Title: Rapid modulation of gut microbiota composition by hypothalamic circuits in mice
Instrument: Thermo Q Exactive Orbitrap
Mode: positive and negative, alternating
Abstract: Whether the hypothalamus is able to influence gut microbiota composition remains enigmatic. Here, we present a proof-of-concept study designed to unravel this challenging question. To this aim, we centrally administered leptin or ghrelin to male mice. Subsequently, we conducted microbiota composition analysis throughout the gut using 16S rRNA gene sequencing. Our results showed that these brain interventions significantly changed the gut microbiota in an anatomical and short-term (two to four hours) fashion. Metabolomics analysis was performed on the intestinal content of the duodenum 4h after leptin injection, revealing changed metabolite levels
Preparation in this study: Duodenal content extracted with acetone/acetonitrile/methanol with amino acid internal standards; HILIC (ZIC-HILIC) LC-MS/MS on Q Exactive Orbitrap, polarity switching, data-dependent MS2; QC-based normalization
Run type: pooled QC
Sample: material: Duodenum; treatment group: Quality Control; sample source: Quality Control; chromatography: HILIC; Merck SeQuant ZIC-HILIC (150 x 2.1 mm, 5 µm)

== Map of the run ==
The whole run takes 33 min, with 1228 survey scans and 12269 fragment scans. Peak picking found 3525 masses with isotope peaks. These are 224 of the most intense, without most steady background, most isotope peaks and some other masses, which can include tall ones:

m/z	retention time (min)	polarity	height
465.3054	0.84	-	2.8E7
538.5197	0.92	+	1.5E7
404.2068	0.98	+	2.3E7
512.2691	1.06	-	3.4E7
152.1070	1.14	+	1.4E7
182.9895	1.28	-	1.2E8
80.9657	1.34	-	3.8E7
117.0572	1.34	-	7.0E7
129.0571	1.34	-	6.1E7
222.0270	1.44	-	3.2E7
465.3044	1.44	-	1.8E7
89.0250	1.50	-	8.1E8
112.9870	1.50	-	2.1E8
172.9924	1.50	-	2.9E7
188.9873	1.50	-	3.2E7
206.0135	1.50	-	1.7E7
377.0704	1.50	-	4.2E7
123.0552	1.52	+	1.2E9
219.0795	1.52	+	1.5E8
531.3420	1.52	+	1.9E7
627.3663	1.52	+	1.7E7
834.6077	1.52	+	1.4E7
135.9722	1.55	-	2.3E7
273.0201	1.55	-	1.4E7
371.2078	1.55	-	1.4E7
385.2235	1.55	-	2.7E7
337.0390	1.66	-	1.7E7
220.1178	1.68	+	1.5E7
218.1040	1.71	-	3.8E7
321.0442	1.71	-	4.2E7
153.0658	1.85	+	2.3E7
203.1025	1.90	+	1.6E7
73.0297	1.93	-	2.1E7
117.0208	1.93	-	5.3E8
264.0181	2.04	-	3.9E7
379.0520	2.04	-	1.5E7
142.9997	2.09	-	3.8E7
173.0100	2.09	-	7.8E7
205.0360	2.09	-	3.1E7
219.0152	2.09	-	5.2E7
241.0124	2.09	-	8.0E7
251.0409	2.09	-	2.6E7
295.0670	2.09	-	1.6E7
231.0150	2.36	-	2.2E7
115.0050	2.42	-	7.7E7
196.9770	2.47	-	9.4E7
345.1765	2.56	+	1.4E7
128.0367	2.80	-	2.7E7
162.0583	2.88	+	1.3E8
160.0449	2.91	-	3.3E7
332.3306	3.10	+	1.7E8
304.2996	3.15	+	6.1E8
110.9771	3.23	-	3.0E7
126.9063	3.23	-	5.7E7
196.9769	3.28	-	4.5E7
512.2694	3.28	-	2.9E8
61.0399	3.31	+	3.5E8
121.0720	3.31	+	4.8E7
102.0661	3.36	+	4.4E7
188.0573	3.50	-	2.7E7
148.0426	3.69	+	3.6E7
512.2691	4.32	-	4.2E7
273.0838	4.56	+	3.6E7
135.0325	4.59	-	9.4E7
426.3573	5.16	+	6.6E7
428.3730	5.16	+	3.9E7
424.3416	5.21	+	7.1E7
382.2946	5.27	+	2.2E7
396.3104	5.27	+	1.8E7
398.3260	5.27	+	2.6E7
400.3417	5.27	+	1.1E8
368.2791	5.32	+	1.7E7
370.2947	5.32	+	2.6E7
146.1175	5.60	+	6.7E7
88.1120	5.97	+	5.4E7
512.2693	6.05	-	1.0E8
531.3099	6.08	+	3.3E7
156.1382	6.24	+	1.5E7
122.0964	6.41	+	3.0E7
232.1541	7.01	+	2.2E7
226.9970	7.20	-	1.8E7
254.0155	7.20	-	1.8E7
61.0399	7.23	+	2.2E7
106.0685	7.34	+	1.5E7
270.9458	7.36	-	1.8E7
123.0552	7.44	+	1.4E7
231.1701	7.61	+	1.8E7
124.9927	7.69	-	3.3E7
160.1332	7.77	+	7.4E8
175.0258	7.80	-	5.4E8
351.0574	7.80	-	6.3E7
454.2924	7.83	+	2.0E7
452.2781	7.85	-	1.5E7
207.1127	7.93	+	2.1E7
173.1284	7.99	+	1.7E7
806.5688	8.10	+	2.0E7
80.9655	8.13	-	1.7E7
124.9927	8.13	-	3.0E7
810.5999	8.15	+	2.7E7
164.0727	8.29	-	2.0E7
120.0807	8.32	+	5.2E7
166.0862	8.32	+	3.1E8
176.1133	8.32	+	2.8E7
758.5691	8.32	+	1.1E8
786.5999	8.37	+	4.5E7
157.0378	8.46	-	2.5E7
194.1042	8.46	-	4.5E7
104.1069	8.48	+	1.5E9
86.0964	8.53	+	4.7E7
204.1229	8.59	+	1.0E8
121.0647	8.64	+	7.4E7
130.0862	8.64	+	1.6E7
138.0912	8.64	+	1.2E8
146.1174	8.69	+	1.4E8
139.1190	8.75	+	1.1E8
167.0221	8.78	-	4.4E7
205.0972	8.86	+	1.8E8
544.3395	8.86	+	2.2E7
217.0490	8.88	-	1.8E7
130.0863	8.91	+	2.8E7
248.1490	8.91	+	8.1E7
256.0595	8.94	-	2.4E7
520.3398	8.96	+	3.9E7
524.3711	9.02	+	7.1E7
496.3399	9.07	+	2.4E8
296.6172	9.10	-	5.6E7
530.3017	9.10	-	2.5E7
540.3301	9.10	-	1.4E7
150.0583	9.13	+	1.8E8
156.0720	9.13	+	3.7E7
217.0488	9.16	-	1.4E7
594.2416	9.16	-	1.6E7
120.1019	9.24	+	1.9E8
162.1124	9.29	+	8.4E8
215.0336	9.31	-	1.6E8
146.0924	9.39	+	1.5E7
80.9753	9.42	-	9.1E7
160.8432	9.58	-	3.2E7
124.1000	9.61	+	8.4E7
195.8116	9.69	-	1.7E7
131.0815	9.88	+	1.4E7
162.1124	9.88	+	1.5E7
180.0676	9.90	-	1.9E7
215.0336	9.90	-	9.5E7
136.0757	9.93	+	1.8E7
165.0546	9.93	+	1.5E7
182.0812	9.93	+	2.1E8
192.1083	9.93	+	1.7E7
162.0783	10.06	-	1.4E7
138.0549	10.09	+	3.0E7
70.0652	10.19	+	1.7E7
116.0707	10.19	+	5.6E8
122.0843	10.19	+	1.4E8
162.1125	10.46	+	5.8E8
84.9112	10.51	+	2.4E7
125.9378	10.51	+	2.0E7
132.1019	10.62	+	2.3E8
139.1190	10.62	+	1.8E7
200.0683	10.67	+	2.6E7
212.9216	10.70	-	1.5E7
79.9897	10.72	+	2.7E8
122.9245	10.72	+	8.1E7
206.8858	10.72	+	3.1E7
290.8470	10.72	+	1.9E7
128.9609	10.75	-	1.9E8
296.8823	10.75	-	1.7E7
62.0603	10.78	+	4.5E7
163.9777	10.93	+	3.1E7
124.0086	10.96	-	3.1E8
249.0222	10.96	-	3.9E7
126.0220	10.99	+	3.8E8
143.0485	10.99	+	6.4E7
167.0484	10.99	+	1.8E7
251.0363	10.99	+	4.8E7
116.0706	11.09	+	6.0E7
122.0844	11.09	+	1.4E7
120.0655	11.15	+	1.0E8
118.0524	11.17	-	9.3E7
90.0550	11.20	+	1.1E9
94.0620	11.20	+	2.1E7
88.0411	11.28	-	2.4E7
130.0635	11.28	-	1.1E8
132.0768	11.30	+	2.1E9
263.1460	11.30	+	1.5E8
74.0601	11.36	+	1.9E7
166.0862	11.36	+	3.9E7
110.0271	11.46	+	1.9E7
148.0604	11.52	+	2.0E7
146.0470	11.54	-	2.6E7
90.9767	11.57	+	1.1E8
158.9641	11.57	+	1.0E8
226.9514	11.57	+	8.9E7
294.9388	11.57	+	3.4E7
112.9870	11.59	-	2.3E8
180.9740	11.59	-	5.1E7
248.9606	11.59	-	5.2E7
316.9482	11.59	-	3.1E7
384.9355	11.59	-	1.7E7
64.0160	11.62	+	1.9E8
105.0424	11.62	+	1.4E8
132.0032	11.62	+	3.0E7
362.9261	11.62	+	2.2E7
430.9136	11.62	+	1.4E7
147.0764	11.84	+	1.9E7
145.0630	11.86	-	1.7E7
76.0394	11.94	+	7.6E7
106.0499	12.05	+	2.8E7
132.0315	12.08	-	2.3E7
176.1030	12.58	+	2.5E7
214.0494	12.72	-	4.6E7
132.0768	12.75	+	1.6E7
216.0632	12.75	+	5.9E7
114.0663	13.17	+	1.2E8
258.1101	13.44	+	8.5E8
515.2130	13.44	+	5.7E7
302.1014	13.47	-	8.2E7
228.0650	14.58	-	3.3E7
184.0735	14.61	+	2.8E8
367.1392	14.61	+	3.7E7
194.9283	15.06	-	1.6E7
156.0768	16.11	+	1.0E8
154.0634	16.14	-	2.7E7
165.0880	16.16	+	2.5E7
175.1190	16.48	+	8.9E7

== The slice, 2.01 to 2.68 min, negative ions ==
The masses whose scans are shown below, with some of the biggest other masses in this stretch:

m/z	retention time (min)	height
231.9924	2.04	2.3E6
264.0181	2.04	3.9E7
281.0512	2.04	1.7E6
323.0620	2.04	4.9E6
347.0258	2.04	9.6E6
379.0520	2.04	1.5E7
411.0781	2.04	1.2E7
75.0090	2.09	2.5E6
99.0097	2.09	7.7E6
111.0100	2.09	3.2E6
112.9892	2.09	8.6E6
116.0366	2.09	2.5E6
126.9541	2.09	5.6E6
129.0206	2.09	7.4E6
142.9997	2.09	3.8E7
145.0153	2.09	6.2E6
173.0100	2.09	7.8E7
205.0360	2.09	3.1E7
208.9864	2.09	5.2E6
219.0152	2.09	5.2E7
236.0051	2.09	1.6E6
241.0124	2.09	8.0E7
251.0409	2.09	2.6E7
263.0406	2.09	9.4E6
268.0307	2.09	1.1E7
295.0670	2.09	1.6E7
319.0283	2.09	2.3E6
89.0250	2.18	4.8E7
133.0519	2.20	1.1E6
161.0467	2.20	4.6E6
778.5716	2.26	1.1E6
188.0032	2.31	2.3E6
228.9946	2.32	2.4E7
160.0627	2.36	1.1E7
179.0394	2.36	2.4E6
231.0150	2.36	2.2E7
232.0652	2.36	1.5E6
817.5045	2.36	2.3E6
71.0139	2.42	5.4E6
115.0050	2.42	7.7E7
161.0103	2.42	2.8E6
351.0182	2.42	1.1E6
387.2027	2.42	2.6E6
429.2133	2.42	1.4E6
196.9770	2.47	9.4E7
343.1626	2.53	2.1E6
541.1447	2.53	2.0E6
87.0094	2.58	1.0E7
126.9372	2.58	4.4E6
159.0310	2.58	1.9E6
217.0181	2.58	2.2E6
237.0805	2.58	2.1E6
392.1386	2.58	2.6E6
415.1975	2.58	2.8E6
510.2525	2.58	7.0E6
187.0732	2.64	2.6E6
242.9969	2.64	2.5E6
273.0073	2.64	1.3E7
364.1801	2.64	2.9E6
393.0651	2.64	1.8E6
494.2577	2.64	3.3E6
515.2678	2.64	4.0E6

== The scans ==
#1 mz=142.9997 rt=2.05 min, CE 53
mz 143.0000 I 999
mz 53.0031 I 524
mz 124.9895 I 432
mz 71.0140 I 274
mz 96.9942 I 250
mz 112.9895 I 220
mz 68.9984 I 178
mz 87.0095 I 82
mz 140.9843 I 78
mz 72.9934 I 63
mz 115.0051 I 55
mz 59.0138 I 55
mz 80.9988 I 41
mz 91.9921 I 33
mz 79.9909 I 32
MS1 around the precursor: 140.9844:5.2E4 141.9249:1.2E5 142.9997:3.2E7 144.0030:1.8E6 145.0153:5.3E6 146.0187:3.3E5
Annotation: Neutral losses: H2O to 124.9895, CH2O to 112.9895, CH2O2 to 96.9942, C2H2O3 to 68.9984. Small ions: 72.9934 C2HO3-, 71.0140 C3H3O2-. No formula scored well. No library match.

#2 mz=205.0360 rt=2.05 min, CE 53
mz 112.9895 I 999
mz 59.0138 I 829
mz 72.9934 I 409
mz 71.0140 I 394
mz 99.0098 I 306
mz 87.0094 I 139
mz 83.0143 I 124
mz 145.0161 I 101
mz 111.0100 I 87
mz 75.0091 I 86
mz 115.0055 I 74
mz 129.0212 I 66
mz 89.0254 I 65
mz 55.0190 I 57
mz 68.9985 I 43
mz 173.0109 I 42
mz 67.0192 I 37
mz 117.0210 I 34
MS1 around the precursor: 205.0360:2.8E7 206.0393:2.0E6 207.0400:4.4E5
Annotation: The ion is C7H9O7-.
Peak formulas, by exact mass:
- 55.0190: C3H3O-
- 59.0138: C2H3O2-
- 68.9985: C3HO2-
- 71.0140: C3H3O2-
- 72.9934: C2HO3-
- 75.0091: C2H3O3-
- 83.0143: C4H3O2-
- 87.0094: C3H3O3-
- 89.0254: C3H5O3-
- 99.0098: C4H3O3-

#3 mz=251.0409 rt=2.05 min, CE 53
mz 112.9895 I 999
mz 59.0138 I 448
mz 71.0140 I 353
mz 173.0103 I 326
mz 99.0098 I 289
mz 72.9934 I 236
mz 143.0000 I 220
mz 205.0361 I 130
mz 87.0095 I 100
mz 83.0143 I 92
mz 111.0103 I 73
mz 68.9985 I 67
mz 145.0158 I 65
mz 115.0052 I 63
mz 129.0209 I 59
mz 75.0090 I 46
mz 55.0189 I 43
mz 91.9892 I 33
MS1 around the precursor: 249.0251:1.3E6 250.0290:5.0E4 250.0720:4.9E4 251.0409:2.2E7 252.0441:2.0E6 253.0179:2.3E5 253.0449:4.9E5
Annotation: Elutes with scan 2, and together they fit one molecule, C7H10O7, as [M-H]- there and [M+HCOO]- here. That would make the ion C8H11O9-.
Peak formulas, by exact mass:
- 55.0189: C3H3O-
- 59.0138: C2H3O2-
- 68.9985: C3HO2-
- 71.0140: C3H3O2-
- 72.9934: C2HO3-
- 75.0090: C2H3O3-
- 83.0143: C4H3O2-
- 87.0095: C3H3O3-
- 99.0098: C4H3O3-
- 173.0103: C6H5O6- (C2H6O3 lost)
- 205.0361: C7H9O7- (CH2O2 lost)

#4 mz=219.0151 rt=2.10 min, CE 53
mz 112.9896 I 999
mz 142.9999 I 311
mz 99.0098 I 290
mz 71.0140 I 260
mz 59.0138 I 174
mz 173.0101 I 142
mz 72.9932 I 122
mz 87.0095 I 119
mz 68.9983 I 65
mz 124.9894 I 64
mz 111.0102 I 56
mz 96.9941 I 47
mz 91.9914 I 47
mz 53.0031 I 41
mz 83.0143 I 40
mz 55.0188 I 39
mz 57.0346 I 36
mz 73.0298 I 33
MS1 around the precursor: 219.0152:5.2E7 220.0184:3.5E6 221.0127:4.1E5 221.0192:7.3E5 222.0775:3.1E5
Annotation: The ion is C7H7O8-.

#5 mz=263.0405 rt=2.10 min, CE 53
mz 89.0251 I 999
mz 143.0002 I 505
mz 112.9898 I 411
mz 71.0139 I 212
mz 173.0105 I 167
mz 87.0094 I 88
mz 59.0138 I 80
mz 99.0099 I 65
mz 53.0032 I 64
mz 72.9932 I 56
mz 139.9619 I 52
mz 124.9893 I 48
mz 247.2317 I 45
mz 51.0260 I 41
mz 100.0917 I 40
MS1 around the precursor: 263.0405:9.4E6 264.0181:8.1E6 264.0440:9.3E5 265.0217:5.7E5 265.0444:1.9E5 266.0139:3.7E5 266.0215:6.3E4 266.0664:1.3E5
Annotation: Small ions: 72.9932 C2HO3-, 71.0139 C3H3O2-, 59.0138 C2H3O2-. No formula scored well. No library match.

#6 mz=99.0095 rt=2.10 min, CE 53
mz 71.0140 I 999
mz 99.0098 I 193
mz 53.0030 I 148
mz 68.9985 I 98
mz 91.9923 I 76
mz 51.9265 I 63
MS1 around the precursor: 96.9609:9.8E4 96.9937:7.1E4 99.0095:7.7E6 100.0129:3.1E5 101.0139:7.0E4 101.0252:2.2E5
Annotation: Comes out with scan 2, whose fragments include this mass, so it may be a piece formed before the scan. Going by this scan only: Neutral losses: CO to 71.0140, CH2O2 to 53.0030. Small ions: 71.0140 C3H3O2-. No formula scored well. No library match.

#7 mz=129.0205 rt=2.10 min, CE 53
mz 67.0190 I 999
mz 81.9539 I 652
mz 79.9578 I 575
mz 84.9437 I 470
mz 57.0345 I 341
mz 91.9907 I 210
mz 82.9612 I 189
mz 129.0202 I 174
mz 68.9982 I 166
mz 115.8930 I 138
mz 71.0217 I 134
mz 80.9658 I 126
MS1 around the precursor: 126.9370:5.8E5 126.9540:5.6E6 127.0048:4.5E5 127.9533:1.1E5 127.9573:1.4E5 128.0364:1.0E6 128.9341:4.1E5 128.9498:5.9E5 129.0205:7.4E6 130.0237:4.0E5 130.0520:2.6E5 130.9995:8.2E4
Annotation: Reads as inorganic or metal-containing ion. A better scan would help confirm this.

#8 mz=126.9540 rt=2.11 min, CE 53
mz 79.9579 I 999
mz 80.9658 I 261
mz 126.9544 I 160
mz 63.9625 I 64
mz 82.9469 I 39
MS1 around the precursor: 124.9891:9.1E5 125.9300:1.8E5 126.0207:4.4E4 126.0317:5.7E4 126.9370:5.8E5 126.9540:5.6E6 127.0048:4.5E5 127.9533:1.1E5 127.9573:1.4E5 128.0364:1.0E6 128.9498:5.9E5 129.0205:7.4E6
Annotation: Reads as inorganic or metal-containing ion.

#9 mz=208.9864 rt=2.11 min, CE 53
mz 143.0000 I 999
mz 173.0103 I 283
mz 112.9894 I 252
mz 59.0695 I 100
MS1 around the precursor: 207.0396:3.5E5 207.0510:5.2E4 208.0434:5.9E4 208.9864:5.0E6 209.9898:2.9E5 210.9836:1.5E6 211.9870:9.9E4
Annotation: Comes out with scan 4, and together they fit one molecule, C6H6O6, as [M+HCOO]- there and [M+Cl]- here. That would make the ion C6H6ClO6-.

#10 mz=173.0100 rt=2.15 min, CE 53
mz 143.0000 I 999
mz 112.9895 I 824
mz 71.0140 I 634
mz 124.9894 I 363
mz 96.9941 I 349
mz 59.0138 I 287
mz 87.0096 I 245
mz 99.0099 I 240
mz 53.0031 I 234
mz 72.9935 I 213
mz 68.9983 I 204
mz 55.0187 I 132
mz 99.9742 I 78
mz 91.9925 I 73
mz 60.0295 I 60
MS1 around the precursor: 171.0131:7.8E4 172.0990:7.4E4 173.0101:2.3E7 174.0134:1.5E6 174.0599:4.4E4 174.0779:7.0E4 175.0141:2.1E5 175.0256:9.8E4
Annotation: Appears at about the same time as scan 4, and the two masses fit one molecule, C6H6O6, as [M+HCOO]- there and [M-H]- here. So this ion is probably C6H5O6-.

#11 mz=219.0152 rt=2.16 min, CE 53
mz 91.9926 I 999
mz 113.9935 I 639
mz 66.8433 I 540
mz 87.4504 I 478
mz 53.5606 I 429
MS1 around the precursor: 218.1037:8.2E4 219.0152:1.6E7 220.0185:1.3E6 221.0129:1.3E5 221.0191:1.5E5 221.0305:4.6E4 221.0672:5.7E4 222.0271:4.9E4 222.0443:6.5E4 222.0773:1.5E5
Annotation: Best ion formula, uncertain: C7H7O8-. Another ion of the same compound would help confirm this. Some main peaks are unassigned, so the spectrum may be mixed.

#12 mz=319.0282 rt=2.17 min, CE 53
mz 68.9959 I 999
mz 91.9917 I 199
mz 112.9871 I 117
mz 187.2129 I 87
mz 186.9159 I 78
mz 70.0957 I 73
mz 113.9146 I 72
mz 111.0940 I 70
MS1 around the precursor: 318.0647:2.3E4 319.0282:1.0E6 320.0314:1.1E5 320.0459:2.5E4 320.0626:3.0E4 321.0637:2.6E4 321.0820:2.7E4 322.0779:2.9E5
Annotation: Appears at about the same time as scan 2, and together they fit one molecule, C7H10O7, as [M-H]- there and [M+CF3COO]- here. That would make the ion C9H10F3O9-.
Peak formulas, by exact mass:
- 68.9959: CF3-

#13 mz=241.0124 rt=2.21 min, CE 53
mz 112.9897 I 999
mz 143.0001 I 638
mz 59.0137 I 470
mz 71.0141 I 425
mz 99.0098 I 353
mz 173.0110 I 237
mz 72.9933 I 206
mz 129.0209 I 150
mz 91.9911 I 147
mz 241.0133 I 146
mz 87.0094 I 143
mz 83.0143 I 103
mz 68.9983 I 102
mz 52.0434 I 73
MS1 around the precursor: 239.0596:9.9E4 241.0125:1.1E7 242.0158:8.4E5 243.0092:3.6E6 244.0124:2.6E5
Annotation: Appears at about the same time as scan 2, and together they fit one molecule, C7H10O7, as [M-H]- there and [M+Cl]- here. The ion is then C7H10ClO7-.

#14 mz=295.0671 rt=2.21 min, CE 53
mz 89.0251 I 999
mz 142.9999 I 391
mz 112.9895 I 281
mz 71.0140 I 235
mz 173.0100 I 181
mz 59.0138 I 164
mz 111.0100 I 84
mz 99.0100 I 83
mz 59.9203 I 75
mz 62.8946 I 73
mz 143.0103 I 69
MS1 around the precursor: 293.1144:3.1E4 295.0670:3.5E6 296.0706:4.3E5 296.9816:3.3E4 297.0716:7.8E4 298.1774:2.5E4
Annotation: Likely formula C10H16O10 ([M-H]-, ion C10H15O10-).
Peak formulas, by exact mass:
- 59.0138: C2H3O2-
- 71.0140: C3H3O2-
- 89.0251: C3H5O3-
- 173.0100: C6H5O6-

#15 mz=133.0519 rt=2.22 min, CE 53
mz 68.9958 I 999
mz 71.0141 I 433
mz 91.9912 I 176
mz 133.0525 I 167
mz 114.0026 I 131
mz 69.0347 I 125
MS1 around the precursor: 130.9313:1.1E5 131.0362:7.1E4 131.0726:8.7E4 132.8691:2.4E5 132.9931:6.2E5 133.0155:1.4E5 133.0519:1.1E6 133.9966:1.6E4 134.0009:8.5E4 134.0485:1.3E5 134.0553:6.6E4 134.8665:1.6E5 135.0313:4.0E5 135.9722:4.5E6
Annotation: Small ions: 71.0141 C3H3O2-, 69.0347 C4H5O-. No formula scored well. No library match.

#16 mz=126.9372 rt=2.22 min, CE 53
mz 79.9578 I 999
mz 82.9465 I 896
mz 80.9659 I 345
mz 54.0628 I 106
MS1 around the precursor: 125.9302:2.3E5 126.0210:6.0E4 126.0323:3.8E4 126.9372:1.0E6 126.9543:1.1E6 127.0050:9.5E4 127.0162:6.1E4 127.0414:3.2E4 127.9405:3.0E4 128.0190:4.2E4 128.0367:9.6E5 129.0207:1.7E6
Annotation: Reads as inorganic or metal-containing ion. The spectrum may be mixed.

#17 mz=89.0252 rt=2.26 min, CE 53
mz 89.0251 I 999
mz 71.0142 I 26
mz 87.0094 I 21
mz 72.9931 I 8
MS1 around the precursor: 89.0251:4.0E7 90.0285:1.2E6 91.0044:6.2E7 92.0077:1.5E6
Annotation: Likely formula C3H6O3 ([M-H]-, ion C3H5O3-).
Peak formulas, by exact mass:
- 71.0142: C3H3O2- (H2O lost)
- 72.9931: C2HO3- (CH4 lost)
- 89.0251: C3H5O3- (precursor)
Chance of each structure for C3H6O3 [M-H]-:
- 24% Lactic acid, CC(O)C(=O)O
- 8% 1,1-dihydroxypropan-2-one, CC(=O)C(O)O
- 6% Dihydroxyacetone, O=C(CO)CO
- 5% prop-2-ene-1,1,2-triol, C=C(O)C(O)O
- 4% 3,3-dihydroxypropanal, O=CCC(O)O
- 53% something else

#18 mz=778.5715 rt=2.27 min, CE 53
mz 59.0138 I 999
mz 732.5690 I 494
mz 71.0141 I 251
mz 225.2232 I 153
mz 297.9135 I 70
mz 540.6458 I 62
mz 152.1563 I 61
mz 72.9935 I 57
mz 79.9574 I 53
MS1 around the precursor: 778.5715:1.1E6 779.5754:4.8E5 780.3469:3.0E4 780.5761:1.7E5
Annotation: Best ion formula, uncertain: C41H80NO12-.
Peak formulas, by exact mass:
- 59.0138: C2H3O2-
- 71.0141: C3H3O2-
- 72.9935: C2HO3-
- 225.2232: C15H29O-

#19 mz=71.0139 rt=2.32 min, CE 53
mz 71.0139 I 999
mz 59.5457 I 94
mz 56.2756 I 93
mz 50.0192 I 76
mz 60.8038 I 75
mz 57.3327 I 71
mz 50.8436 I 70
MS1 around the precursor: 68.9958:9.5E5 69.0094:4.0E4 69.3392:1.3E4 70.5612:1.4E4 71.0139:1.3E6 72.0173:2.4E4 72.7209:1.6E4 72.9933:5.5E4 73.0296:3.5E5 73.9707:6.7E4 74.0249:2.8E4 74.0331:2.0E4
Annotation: Best ion formula, uncertain: C3H3O2-. May be an in-source fragment.

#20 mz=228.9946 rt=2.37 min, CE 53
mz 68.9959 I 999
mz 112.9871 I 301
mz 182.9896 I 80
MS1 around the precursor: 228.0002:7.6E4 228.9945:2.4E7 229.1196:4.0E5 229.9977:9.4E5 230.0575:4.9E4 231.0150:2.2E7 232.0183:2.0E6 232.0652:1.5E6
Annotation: Best ion formula, uncertain: C4H3F6O4-.
Peak formulas, by exact mass:
- 68.9959: CF3-
- 182.9896: C3HF6O2- (CH2O2 lost)

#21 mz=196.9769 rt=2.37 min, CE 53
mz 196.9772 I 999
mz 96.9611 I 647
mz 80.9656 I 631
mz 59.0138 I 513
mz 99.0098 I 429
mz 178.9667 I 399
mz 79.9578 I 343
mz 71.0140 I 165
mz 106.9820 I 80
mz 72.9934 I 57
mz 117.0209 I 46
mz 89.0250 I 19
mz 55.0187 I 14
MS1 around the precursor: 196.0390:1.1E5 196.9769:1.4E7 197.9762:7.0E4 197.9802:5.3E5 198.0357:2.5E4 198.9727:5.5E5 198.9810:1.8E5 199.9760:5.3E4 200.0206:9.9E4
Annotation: Neutral losses: H2O to 178.9667. Small ions: 72.9934 C2HO3-, 71.0140 C3H3O2-, 59.0138 C2H3O2-. No formula scored well. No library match.

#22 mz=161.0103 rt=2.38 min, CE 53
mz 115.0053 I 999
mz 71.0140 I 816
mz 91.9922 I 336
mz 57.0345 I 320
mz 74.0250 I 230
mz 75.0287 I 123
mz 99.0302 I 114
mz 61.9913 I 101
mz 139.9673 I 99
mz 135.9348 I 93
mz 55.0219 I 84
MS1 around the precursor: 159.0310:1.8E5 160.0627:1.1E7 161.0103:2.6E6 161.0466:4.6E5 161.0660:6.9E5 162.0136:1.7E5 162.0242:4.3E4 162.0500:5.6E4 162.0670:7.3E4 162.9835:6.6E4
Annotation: Neutral losses: CH2O2 to 115.0053. Small ions: 71.0140 C3H3O2-, 57.0345 C3H5O-. No formula scored well. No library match.

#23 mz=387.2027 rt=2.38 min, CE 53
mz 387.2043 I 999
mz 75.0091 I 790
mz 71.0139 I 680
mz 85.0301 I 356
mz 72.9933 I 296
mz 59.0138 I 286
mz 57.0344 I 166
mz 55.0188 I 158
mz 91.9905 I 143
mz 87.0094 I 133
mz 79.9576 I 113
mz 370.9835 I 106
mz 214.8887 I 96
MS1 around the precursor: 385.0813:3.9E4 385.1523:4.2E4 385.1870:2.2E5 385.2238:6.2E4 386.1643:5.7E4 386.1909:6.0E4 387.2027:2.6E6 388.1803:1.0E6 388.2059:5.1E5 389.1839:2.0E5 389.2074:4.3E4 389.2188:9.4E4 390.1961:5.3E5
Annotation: Likely formula C19H32O8 ([M-H]-, ion C19H31O8-).
Peak formulas, by exact mass:
- 55.0188: C3H3O-
- 57.0344: C3H5O-
- 59.0138: C2H3O2-
- 71.0139: C3H3O2-
- 72.9933: C2HO3-
- 75.0091: C2H3O3-
- 85.0301: C4H5O2-
- 87.0094: C3H3O3-
- 387.2043: C19H31O8- (precursor)

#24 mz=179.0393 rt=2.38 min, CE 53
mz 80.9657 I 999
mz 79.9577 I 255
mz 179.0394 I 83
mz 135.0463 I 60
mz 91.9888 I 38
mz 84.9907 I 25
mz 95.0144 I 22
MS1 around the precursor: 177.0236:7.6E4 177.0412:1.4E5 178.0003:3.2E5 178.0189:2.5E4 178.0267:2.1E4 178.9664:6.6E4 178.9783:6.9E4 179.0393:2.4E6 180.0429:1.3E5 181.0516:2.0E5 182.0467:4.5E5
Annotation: Reads as inorganic or metal-containing ion.

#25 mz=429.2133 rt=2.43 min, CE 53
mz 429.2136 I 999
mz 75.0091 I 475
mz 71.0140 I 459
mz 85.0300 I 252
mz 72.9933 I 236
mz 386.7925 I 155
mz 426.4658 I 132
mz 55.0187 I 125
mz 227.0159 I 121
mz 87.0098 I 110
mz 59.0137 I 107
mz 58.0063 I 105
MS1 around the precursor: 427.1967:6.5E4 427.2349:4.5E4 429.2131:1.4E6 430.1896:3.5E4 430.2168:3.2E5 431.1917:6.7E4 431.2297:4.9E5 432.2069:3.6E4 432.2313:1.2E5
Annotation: Likely formula C21H34O9 ([M-H]-, ion C21H33O9-).
Peak formulas, by exact mass:
- 55.0187: C3H3O-
- 59.0137: C2H3O2-
- 71.0140: C3H3O2-
- 72.9933: C2HO3-
- 75.0091: C2H3O3-
- 85.0300: C4H5O2-
- 87.0098: C3H3O3-
- 429.2136: C21H33O9- (precursor)

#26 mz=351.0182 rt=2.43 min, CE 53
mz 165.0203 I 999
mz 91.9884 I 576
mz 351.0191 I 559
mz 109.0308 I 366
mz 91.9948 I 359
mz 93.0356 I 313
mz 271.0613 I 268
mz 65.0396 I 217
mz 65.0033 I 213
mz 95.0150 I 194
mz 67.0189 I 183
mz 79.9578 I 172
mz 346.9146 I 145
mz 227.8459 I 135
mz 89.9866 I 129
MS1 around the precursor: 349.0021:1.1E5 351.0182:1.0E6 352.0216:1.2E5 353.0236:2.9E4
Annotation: Likely formula C15H12O8S ([M-H]-, ion C15H11O8S-).
Peak formulas, by exact mass:
- 65.0033: C4HO-
- 65.0396: C5H5-
- 67.0189: C4H3O-
- 93.0356: C6H5O-
- 165.0203: C8H5O4-
- 271.0613: C15H11O5- (SO3 lost)
- 351.0191: C15H11O8S- (precursor)

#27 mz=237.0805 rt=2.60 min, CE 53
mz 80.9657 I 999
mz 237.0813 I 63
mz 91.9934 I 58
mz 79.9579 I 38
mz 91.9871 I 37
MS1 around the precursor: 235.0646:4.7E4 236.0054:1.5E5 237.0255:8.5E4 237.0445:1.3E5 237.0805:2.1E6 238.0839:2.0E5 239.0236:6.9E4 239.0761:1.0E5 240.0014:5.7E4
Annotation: Likely formula C9H18O5S ([M-H]-, ion C9H17O5S-).
Peak formulas, by exact mass:
- 80.9657: HO3S-
- 237.0813: C9H17O5S- (precursor)
Chance of each structure for C9H18O5S [M-H]-:
- 12% CCCCCCOC(=O)CCS(=O)(=O)O (in silico)
- 88% something else

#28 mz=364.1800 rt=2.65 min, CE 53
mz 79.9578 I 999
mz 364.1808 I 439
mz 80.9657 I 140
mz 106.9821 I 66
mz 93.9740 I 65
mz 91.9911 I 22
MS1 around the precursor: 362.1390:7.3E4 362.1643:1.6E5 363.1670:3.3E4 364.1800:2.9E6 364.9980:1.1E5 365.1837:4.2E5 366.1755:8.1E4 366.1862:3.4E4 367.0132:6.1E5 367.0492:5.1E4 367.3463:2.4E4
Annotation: Best ion formula, uncertain: C16H30NO6S-.
Peak formulas, by exact mass:
- 80.9657: HO3S-
- 364.1808: C16H30NO6S- (precursor)
Chance of each structure for C16H31NO6S [M-H]-:
- 10% O=C(O)CCCCCCCCCCCCC(=O)NCCS(=O)(=O)O (in silico)
- 90% something else

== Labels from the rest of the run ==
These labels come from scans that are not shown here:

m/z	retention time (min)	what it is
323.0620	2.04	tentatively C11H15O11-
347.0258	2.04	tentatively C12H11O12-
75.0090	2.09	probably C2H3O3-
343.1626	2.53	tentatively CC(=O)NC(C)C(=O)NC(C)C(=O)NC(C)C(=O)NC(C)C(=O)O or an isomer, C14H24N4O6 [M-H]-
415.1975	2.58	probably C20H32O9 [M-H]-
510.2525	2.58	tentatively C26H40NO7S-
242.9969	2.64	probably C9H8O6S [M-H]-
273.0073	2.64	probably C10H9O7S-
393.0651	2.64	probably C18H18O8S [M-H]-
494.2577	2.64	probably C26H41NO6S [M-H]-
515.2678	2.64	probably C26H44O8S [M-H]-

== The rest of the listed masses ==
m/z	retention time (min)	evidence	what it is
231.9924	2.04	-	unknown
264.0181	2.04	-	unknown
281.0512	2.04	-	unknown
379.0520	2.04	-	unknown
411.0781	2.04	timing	probably [2M-H]- of the molecule that gives 241.0124 (tentatively C7H10O7)
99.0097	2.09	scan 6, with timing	probably an in-source fragment of the molecule that gives 241.0124 (tentatively C7H10O7)
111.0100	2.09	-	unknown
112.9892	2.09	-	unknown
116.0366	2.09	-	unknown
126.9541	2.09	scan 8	probably an inorganic or metal-containing ion
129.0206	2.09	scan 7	probably an inorganic or metal-containing ion
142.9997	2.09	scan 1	unknown
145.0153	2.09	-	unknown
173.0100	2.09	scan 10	probably C6H5O6-, which with 219.0152, 208.9864 and 236.0051 fits [M-H]- of C6H6O6
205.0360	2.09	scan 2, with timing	probably [M-H]- of the molecule that gives 241.0124 (tentatively C7H10O7)
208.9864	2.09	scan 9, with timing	probably [M+Cl]- of the molecule that gives 173.0100 (C6H6O6)
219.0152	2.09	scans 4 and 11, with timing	probably [M+HCOO]- of the molecule that gives 173.0100 (C6H6O6)
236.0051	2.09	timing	probably [M+NO3]- of the molecule that gives 173.0100 (C6H6O6)
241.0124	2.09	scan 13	tentatively C7H10ClO7-, which with 205.0360, 251.0409, 268.0307, 319.0283, 411.0781 and 99.0097 fits [M+Cl]- of C7H10O7
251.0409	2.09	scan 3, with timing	probably [M+HCOO]- of the molecule that gives 241.0124 (tentatively C7H10O7)
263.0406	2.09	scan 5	unknown
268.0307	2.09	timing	probably [M+NO3]- of the molecule that gives 241.0124 (tentatively C7H10O7)
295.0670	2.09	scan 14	probably C10H16O10 [M-H]-
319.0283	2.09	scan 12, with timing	probably [M+CF3COO]- of the molecule that gives 241.0124 (tentatively C7H10O7)
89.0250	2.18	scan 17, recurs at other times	probably C3H6O3 [M-H]- (perhaps background, or a peak's tail)
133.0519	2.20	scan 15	unknown
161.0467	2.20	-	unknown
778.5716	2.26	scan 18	tentatively C41H80NO12-
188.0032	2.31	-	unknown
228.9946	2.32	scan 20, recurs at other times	tentatively C4H3F6O4- (perhaps background, or a peak's tail)
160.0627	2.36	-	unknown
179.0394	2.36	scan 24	probably an inorganic or metal-containing ion
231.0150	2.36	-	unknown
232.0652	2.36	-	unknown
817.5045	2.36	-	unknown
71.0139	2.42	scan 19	tentatively C3H3O2-
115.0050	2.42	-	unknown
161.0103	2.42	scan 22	unknown
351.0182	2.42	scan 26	probably C15H12O8S [M-H]-
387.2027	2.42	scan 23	probably C19H32O8 [M-H]-
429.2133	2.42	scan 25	probably C21H34O9 [M-H]-
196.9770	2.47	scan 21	unknown
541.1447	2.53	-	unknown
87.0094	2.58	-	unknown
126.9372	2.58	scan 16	probably an inorganic or metal-containing ion
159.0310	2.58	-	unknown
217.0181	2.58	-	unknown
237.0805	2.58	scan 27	probably C9H18O5S [M-H]-
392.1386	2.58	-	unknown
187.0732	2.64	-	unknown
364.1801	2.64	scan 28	tentatively C16H30NO6S-

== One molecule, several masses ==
- At 2.09 min, 7 masses probably come from one molecule, C7H10O7: 241.0124 [M+Cl]-, 205.0360 [M-H]-, 251.0409 [M+HCOO]-, 268.0307 [M+NO3]-, 319.0283 [M+CF3COO]-, 411.0781 [2M-H]- and 99.0097 fragment.
- At 2.09 min, 4 masses probably come from one molecule, C6H6O6: 173.0100 [M-H]-, 219.0152 [M+HCOO]-, 208.9864 [M+Cl]- and 236.0051 [M+NO3]-.